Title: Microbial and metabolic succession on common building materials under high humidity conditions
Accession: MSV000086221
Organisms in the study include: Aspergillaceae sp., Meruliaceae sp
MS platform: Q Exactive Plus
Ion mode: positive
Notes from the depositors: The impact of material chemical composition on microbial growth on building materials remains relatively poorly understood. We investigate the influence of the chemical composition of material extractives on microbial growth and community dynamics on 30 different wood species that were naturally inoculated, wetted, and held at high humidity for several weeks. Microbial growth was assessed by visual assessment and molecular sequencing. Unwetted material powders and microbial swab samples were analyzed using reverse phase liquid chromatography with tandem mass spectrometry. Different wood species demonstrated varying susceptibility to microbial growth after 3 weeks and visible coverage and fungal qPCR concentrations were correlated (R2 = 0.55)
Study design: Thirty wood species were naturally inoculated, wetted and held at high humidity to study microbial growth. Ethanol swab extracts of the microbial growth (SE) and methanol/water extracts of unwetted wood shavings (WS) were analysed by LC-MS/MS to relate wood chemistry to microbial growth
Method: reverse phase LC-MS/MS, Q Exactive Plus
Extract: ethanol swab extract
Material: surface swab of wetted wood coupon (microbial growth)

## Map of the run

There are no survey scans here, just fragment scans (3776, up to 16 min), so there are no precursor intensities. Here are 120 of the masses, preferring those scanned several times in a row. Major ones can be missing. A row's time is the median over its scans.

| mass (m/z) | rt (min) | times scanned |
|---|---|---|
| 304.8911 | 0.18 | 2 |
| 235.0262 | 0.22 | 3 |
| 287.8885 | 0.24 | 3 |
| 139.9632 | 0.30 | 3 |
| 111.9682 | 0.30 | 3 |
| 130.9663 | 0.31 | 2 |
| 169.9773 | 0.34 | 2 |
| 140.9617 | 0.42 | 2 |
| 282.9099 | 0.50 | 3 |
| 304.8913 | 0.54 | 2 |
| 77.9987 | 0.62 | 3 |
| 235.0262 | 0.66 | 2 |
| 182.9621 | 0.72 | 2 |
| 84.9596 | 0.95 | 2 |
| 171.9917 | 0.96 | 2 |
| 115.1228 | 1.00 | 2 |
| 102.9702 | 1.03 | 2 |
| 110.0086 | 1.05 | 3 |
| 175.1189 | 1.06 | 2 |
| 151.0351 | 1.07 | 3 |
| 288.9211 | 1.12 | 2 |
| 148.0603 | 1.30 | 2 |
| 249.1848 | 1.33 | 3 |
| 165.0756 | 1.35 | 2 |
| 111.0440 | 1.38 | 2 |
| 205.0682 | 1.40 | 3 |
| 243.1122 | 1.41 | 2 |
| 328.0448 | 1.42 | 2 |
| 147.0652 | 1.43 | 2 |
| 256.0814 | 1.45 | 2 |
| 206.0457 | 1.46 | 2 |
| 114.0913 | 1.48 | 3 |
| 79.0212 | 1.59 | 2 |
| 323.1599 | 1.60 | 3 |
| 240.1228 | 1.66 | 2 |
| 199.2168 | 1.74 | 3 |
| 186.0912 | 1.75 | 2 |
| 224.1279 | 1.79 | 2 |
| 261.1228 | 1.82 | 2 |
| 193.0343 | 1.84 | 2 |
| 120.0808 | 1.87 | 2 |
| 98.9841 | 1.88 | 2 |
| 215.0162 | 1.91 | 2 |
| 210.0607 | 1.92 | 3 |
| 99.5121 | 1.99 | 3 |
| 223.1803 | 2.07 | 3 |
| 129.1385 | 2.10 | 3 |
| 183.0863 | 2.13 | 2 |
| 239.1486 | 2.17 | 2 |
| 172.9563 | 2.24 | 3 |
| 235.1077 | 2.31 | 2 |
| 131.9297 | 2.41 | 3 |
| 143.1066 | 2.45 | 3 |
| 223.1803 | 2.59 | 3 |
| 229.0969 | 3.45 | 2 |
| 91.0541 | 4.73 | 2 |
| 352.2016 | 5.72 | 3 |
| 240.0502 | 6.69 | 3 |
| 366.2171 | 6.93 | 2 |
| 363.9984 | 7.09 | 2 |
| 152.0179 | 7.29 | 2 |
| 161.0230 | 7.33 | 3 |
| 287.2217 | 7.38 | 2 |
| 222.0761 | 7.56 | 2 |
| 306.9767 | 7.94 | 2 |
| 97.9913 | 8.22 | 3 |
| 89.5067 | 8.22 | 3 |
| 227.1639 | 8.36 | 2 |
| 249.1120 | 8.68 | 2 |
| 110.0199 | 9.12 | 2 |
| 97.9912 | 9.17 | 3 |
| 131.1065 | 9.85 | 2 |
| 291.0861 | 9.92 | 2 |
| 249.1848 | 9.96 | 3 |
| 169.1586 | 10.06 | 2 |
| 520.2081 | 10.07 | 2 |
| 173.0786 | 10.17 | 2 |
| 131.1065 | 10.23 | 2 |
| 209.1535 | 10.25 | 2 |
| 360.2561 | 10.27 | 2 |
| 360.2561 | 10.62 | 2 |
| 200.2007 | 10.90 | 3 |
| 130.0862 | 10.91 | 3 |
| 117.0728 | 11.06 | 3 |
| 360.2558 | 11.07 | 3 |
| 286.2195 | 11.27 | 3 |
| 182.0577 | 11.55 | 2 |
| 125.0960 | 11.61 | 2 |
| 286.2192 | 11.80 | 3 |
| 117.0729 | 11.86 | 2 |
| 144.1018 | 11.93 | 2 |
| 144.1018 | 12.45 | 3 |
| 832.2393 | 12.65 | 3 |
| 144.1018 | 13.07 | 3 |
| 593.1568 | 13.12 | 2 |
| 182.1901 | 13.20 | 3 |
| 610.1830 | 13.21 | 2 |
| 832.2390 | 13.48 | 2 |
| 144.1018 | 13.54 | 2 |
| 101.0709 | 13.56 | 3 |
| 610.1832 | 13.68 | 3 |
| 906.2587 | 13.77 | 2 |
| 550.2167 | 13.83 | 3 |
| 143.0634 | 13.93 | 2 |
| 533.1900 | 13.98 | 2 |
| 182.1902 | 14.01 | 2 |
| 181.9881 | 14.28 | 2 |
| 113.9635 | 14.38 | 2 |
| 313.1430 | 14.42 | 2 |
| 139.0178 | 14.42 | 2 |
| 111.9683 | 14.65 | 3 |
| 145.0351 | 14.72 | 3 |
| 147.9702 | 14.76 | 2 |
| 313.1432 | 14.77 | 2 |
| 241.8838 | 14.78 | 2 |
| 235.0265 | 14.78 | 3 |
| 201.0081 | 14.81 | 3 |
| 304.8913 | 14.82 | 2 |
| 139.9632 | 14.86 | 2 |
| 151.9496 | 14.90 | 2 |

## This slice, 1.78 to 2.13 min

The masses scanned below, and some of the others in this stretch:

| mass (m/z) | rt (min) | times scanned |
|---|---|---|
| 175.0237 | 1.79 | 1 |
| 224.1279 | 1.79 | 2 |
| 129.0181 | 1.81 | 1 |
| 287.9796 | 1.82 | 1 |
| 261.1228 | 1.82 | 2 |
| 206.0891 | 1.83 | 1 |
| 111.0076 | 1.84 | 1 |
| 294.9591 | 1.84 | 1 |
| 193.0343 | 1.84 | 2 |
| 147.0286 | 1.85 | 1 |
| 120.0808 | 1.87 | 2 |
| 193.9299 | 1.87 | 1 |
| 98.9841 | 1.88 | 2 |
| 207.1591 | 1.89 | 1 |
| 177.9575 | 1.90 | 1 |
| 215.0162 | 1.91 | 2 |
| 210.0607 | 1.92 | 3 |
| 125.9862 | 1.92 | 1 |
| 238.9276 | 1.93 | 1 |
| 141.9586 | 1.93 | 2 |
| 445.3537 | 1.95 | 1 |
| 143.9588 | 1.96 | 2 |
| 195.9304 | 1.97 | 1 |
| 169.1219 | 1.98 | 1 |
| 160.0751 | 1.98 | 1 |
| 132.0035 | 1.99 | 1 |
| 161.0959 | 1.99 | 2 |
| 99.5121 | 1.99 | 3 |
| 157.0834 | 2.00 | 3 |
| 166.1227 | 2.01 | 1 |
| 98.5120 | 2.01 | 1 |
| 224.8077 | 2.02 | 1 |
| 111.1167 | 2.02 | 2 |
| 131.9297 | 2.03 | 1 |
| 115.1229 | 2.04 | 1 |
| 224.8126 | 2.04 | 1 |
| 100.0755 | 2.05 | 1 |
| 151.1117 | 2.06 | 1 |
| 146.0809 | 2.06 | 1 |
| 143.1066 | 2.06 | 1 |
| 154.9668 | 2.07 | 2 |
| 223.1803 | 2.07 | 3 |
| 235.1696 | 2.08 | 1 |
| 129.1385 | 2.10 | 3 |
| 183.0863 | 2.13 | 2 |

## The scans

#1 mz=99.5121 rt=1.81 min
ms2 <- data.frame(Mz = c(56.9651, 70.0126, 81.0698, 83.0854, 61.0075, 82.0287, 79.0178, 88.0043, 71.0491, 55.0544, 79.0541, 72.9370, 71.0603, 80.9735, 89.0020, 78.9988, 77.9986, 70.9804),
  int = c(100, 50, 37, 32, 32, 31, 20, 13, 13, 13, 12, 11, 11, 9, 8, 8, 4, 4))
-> Formula: undetermined. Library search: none.

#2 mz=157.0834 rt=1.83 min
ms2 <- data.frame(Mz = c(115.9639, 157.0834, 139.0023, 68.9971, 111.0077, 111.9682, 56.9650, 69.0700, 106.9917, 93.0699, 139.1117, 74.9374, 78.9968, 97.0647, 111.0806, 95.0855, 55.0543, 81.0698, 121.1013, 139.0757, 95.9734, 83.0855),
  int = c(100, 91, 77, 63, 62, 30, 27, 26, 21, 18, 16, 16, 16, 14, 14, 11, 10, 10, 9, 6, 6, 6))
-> Best ion formula, uncertain: C6H14NaO3+. This scan alone may not settle the call. Much of the strong signal is not assigned to this ion.

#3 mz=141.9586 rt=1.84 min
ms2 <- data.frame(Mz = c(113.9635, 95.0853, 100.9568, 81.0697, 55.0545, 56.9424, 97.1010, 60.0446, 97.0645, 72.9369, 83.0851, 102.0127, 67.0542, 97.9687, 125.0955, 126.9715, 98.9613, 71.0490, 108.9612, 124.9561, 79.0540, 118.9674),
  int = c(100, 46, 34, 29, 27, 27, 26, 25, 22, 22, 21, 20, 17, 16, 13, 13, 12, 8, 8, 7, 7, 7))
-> Probably not a sample metabolite as such: iron adduct ion, FeC3H4NO2+. Estimated probability 0.97.

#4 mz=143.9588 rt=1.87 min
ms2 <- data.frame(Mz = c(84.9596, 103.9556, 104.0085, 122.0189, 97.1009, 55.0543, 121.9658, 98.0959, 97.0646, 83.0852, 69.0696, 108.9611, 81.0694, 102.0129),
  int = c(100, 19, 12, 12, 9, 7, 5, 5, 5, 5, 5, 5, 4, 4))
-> Formula: undetermined. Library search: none.

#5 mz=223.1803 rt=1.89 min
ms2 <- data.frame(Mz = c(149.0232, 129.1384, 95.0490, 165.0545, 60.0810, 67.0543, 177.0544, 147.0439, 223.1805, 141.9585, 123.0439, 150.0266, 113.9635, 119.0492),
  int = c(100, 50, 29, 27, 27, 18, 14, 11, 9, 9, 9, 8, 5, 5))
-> Composition C13H23N2O+; not identified further. This scan alone may not settle the call. Much of the strong signal is not assigned to this ion.

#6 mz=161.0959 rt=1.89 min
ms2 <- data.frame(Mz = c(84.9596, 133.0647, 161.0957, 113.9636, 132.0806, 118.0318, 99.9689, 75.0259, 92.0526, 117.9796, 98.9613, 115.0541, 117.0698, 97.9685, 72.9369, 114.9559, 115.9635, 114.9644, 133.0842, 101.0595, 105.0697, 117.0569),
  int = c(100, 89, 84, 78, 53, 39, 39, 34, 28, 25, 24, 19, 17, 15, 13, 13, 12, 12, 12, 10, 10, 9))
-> Neutral losses: C2H4 to 133.0647, C2H6O to 115.0541. Composition C11H13O+; not identified further. This scan alone may not settle the call.

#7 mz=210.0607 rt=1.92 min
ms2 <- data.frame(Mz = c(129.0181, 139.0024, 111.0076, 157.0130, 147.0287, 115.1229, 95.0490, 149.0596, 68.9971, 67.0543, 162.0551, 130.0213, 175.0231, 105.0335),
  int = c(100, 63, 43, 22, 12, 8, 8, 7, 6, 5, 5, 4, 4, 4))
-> Assigned product ions: 129.0181 C5H5O4+, 111.0076 C5H3O3+. [M+NH4]+ of C6H8O7, probably Citric acid, O=C(O)CC(O)(CC(=O)O)C(=O)O. Estimated probability 0.82. Likely class: Carboxylic acids and derivatives.
Candidates for C6H8O7 [M+NH4]+, with the chance of each:
  0.82 Citric acid, O=C(O)CC(O)(CC(=O)O)C(=O)O
  0.18 other

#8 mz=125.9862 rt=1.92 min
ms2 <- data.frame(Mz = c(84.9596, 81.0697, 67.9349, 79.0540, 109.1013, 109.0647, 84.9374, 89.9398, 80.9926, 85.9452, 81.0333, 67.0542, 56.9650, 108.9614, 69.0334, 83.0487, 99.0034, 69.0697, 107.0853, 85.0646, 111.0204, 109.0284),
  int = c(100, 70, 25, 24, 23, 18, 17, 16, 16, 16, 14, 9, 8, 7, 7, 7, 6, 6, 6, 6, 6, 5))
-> Formula: undetermined. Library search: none.

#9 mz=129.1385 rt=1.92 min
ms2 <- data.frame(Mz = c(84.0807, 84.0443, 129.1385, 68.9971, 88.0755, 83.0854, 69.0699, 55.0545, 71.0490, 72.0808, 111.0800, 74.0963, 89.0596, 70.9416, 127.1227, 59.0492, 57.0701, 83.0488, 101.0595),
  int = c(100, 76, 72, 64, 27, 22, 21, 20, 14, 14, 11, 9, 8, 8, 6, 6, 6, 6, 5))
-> Neutral losses: C2H7N to 84.0807. Peaks explained: 84.0807 C5H10N+, 83.0854 C6H11+, 74.0963 C4H12N+, 72.0808 C4H10N+, 69.0699 C5H9+, 55.0545 C4H7+. Ion C7H17N2+, likely [M+H]+ of C7H16N2; structure open.

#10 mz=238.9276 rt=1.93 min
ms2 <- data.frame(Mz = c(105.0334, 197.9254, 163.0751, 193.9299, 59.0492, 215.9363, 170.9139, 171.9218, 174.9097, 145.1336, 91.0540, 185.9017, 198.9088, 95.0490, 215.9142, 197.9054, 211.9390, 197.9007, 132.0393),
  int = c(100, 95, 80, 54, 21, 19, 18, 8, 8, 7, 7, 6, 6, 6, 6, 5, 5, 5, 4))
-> Formula: undetermined. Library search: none.

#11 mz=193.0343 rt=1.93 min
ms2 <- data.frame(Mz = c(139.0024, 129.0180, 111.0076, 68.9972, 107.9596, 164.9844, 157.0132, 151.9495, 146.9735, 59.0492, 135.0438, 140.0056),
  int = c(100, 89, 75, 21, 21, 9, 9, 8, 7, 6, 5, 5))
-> Appears at about the same time as scan 7, and the two masses fit one molecule, C6H8O7, as [M+NH4]+ there and [M+H]+ here. Assigned ions: 129.0180 C5H5O4+, 111.0076 C5H3O3+. C6H8O7, seen as [M+H]+. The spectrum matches Citric acid, O=C(O)CC(O)(CC(=O)O)C(=O)O (MSI level 2). Stereochemistry is not determined. (Organic acids and derivatives > Carboxylic acids and derivatives)

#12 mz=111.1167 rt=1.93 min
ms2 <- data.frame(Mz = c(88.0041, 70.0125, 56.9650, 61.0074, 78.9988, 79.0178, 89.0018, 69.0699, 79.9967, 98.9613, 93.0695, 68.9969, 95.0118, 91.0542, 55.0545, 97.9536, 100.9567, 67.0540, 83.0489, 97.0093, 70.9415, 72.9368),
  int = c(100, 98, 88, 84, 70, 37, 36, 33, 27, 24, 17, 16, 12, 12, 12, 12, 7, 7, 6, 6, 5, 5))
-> Neutral losses: C3H6 to 69.0699, C4H8 to 55.0545. Best ion formula, uncertain: C8H15+. This scan alone may not settle the call. Much of the strong signal is not assigned to this ion.

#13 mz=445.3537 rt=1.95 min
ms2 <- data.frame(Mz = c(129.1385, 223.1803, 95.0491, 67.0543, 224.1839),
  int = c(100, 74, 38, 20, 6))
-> Peaks explained: 223.1803 C13H23N2O+, 129.1385 C7H17N2+, 95.0491 C6H7O+, 67.0543 C5H7+. Composition C26H45N4O2+; not identified further. Estimated probability 0.98.

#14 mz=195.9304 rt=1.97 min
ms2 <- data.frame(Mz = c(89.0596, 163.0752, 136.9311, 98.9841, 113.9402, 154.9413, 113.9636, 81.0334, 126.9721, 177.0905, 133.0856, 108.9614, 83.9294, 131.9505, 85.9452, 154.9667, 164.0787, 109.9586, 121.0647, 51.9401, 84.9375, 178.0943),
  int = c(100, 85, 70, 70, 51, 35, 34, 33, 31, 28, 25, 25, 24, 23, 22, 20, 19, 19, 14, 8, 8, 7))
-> Formula: undetermined. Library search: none.

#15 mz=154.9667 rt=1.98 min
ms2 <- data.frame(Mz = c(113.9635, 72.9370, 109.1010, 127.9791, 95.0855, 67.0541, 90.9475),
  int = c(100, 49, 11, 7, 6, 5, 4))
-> Likely inorganic or metal-containing ion. Estimated probability 0.80.

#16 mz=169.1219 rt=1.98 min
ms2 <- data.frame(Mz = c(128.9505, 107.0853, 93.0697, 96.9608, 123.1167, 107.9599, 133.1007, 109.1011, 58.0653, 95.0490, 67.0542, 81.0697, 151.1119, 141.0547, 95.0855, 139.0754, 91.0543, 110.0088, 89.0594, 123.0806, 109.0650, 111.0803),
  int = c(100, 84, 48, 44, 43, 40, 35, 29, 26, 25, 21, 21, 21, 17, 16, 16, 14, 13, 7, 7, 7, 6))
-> Neutral losses: H2O to 151.1119, 2 H2O to 133.1007, CH2O2 to 123.1167, C2H4O2 to 109.1011. Peaks explained: 107.0853 C8H11+, 93.0697 C7H9+. Ion C10H17O2+, likely [M+H]+ of C10H16O2; structure open. Estimated probability 0.92.

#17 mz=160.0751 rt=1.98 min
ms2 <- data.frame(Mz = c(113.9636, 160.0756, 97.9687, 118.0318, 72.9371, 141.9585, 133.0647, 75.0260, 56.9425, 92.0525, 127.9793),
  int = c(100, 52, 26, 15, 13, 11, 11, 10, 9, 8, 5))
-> Neutral losses: HCN to 133.0647. Best ion formula, uncertain: C10H10NO+. This spectrum alone may not be enough to confirm it. Much of the strong signal is not assigned to this ion.

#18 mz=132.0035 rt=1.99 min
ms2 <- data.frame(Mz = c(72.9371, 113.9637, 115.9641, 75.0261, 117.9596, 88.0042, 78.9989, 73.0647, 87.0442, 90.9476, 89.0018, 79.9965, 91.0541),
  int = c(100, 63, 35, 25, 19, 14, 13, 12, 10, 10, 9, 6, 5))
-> Formula: undetermined. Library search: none.

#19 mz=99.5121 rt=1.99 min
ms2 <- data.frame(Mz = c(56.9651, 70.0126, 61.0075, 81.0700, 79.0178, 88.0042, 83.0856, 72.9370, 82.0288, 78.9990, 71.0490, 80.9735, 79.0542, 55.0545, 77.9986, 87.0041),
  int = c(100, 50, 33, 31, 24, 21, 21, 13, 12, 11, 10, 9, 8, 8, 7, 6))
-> Formula: undetermined. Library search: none.

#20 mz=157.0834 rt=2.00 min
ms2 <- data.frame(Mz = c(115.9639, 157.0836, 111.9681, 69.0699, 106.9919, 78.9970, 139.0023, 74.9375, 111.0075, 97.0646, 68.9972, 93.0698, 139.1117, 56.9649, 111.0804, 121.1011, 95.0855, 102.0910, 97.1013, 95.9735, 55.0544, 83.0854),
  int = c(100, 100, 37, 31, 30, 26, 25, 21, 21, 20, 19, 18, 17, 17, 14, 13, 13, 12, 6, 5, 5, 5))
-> Best ion formula, uncertain: C6H14NaO3+. This scan alone may not settle the call. Much of the strong signal is not assigned to this ion.

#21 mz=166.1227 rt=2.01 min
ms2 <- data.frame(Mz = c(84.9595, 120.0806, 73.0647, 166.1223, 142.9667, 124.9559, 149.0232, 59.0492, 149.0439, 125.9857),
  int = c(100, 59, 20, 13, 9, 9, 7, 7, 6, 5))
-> Neutral losses: C2H6O to 120.0806. Peaks explained: 120.0806 C8H10N+, 73.0647 C4H9O+, 59.0492 C3H7O+. Best ion formula, uncertain: C10H16NO+. Much of the strong signal is not assigned to this ion.

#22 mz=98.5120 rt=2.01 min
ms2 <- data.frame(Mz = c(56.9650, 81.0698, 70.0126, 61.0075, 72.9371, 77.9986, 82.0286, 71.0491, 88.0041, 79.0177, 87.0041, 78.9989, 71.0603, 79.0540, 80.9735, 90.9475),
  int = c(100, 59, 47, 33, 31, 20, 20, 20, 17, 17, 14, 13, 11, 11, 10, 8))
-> Formula: undetermined. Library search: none.

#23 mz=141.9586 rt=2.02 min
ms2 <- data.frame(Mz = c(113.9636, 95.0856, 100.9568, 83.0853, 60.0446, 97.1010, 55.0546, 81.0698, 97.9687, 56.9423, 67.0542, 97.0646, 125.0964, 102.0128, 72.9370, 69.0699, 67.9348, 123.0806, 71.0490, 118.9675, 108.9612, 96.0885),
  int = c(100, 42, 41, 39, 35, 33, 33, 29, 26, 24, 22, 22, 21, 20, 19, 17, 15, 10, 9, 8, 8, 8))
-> Probably not a sample metabolite as such: iron adduct ion, FeC3H4NO2+. Estimated probability 0.97.

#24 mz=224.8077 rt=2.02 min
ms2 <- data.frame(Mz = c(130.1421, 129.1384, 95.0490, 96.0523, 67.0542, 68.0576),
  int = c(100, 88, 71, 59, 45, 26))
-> Formula: undetermined. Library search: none.

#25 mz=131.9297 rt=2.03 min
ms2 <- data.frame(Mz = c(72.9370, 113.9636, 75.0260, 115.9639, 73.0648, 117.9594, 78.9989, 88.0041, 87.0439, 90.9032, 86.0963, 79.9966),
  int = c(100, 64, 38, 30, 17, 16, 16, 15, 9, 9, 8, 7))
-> Likely inorganic or metal-containing ion. Estimated probability 0.80.

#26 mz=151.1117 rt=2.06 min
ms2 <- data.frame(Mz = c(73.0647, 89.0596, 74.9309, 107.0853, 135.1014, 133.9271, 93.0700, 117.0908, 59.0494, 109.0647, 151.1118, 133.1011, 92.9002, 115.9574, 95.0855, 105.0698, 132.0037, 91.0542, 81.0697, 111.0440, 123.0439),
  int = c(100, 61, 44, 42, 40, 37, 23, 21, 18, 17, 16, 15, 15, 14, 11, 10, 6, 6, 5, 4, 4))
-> Elutes with scan 16, and the two masses fit one molecule, C10H16O2, as [M+H]+ there and [M+H-H2O]+ here. The ion is then C10H15O+.

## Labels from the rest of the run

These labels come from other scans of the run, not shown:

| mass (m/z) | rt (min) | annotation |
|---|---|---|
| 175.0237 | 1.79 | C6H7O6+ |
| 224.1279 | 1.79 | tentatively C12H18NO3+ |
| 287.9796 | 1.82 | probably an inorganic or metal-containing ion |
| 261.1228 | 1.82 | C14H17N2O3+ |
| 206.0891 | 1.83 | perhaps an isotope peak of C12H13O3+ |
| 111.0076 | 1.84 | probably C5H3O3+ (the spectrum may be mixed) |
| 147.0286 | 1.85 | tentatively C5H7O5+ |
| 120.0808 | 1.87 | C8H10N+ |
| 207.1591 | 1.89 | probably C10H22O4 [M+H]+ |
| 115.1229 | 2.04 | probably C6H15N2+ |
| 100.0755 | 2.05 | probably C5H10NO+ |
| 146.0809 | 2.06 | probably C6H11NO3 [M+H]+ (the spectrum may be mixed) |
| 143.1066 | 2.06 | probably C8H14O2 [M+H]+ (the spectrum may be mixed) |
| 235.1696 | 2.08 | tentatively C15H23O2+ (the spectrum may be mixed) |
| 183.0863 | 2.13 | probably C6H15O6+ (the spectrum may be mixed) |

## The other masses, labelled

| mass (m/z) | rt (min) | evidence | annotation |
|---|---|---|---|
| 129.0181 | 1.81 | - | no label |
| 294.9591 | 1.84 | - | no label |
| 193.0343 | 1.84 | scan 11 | putatively Citric acid, C6H8O7 [M+H]+ |
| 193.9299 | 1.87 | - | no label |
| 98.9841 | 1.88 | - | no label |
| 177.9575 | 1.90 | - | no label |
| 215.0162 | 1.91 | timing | probably [M+Na]+ of the molecule that gives 193.0343 (putatively Citric acid) |
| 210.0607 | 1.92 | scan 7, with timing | probably [M+NH4]+ of the molecule that gives 193.0343 (putatively Citric acid) |
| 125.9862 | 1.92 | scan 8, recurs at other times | no label (perhaps background, or a peak's tail) |
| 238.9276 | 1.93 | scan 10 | no label |
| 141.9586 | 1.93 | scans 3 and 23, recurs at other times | probably an iron adduct ion (perhaps background, or a peak's tail) |
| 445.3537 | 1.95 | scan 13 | C26H45N4O2+ |
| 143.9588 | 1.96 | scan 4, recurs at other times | no label (perhaps background, or a peak's tail) |
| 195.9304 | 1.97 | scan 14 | no label |
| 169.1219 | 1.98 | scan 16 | probably C10H16O2 [M+H]+ |
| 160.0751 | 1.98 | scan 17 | tentatively C10H10NO+ (the spectrum may be mixed) |
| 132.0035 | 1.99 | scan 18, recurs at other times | no label (perhaps background, or a peak's tail) |
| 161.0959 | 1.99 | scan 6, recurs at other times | probably C11H13O+ (perhaps background, or a peak's tail) |
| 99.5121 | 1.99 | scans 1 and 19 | no label |
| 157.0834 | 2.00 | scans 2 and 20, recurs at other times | tentatively C6H14NaO3+ (the spectrum may be mixed) (perhaps background, or a peak's tail) |
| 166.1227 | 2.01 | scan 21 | tentatively C10H16NO+ (the spectrum may be mixed) |
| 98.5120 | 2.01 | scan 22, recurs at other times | no label (perhaps background, or a peak's tail) |
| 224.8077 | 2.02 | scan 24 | no label |
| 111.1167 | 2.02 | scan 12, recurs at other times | tentatively C8H15+ (the spectrum may be mixed) (perhaps background, or a peak's tail) |
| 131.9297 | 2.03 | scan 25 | probably an inorganic or metal-containing ion |
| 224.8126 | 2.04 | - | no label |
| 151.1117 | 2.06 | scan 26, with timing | probably [M+H-H2O]+ of the molecule that gives 169.1219 (C10H16O2) |
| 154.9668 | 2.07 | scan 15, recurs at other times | probably an inorganic or metal-containing ion (perhaps background, or a peak's tail) |
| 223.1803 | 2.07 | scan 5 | probably C13H23N2O+ (the spectrum may be mixed) |
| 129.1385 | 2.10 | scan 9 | probably C7H16N2 [M+H]+ |

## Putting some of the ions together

- At 1.84 min, 3 masses probably come from one molecule, putatively Citric acid (C6H8O7): 193.0343 [M+H]+, 215.0162 [M+Na]+ and 210.0607 [M+NH4]+.
- At 1.98 min, 2 masses probably come from one molecule, C10H16O2: 169.1219 [M+H]+ and 151.1117 [M+H-H2O]+.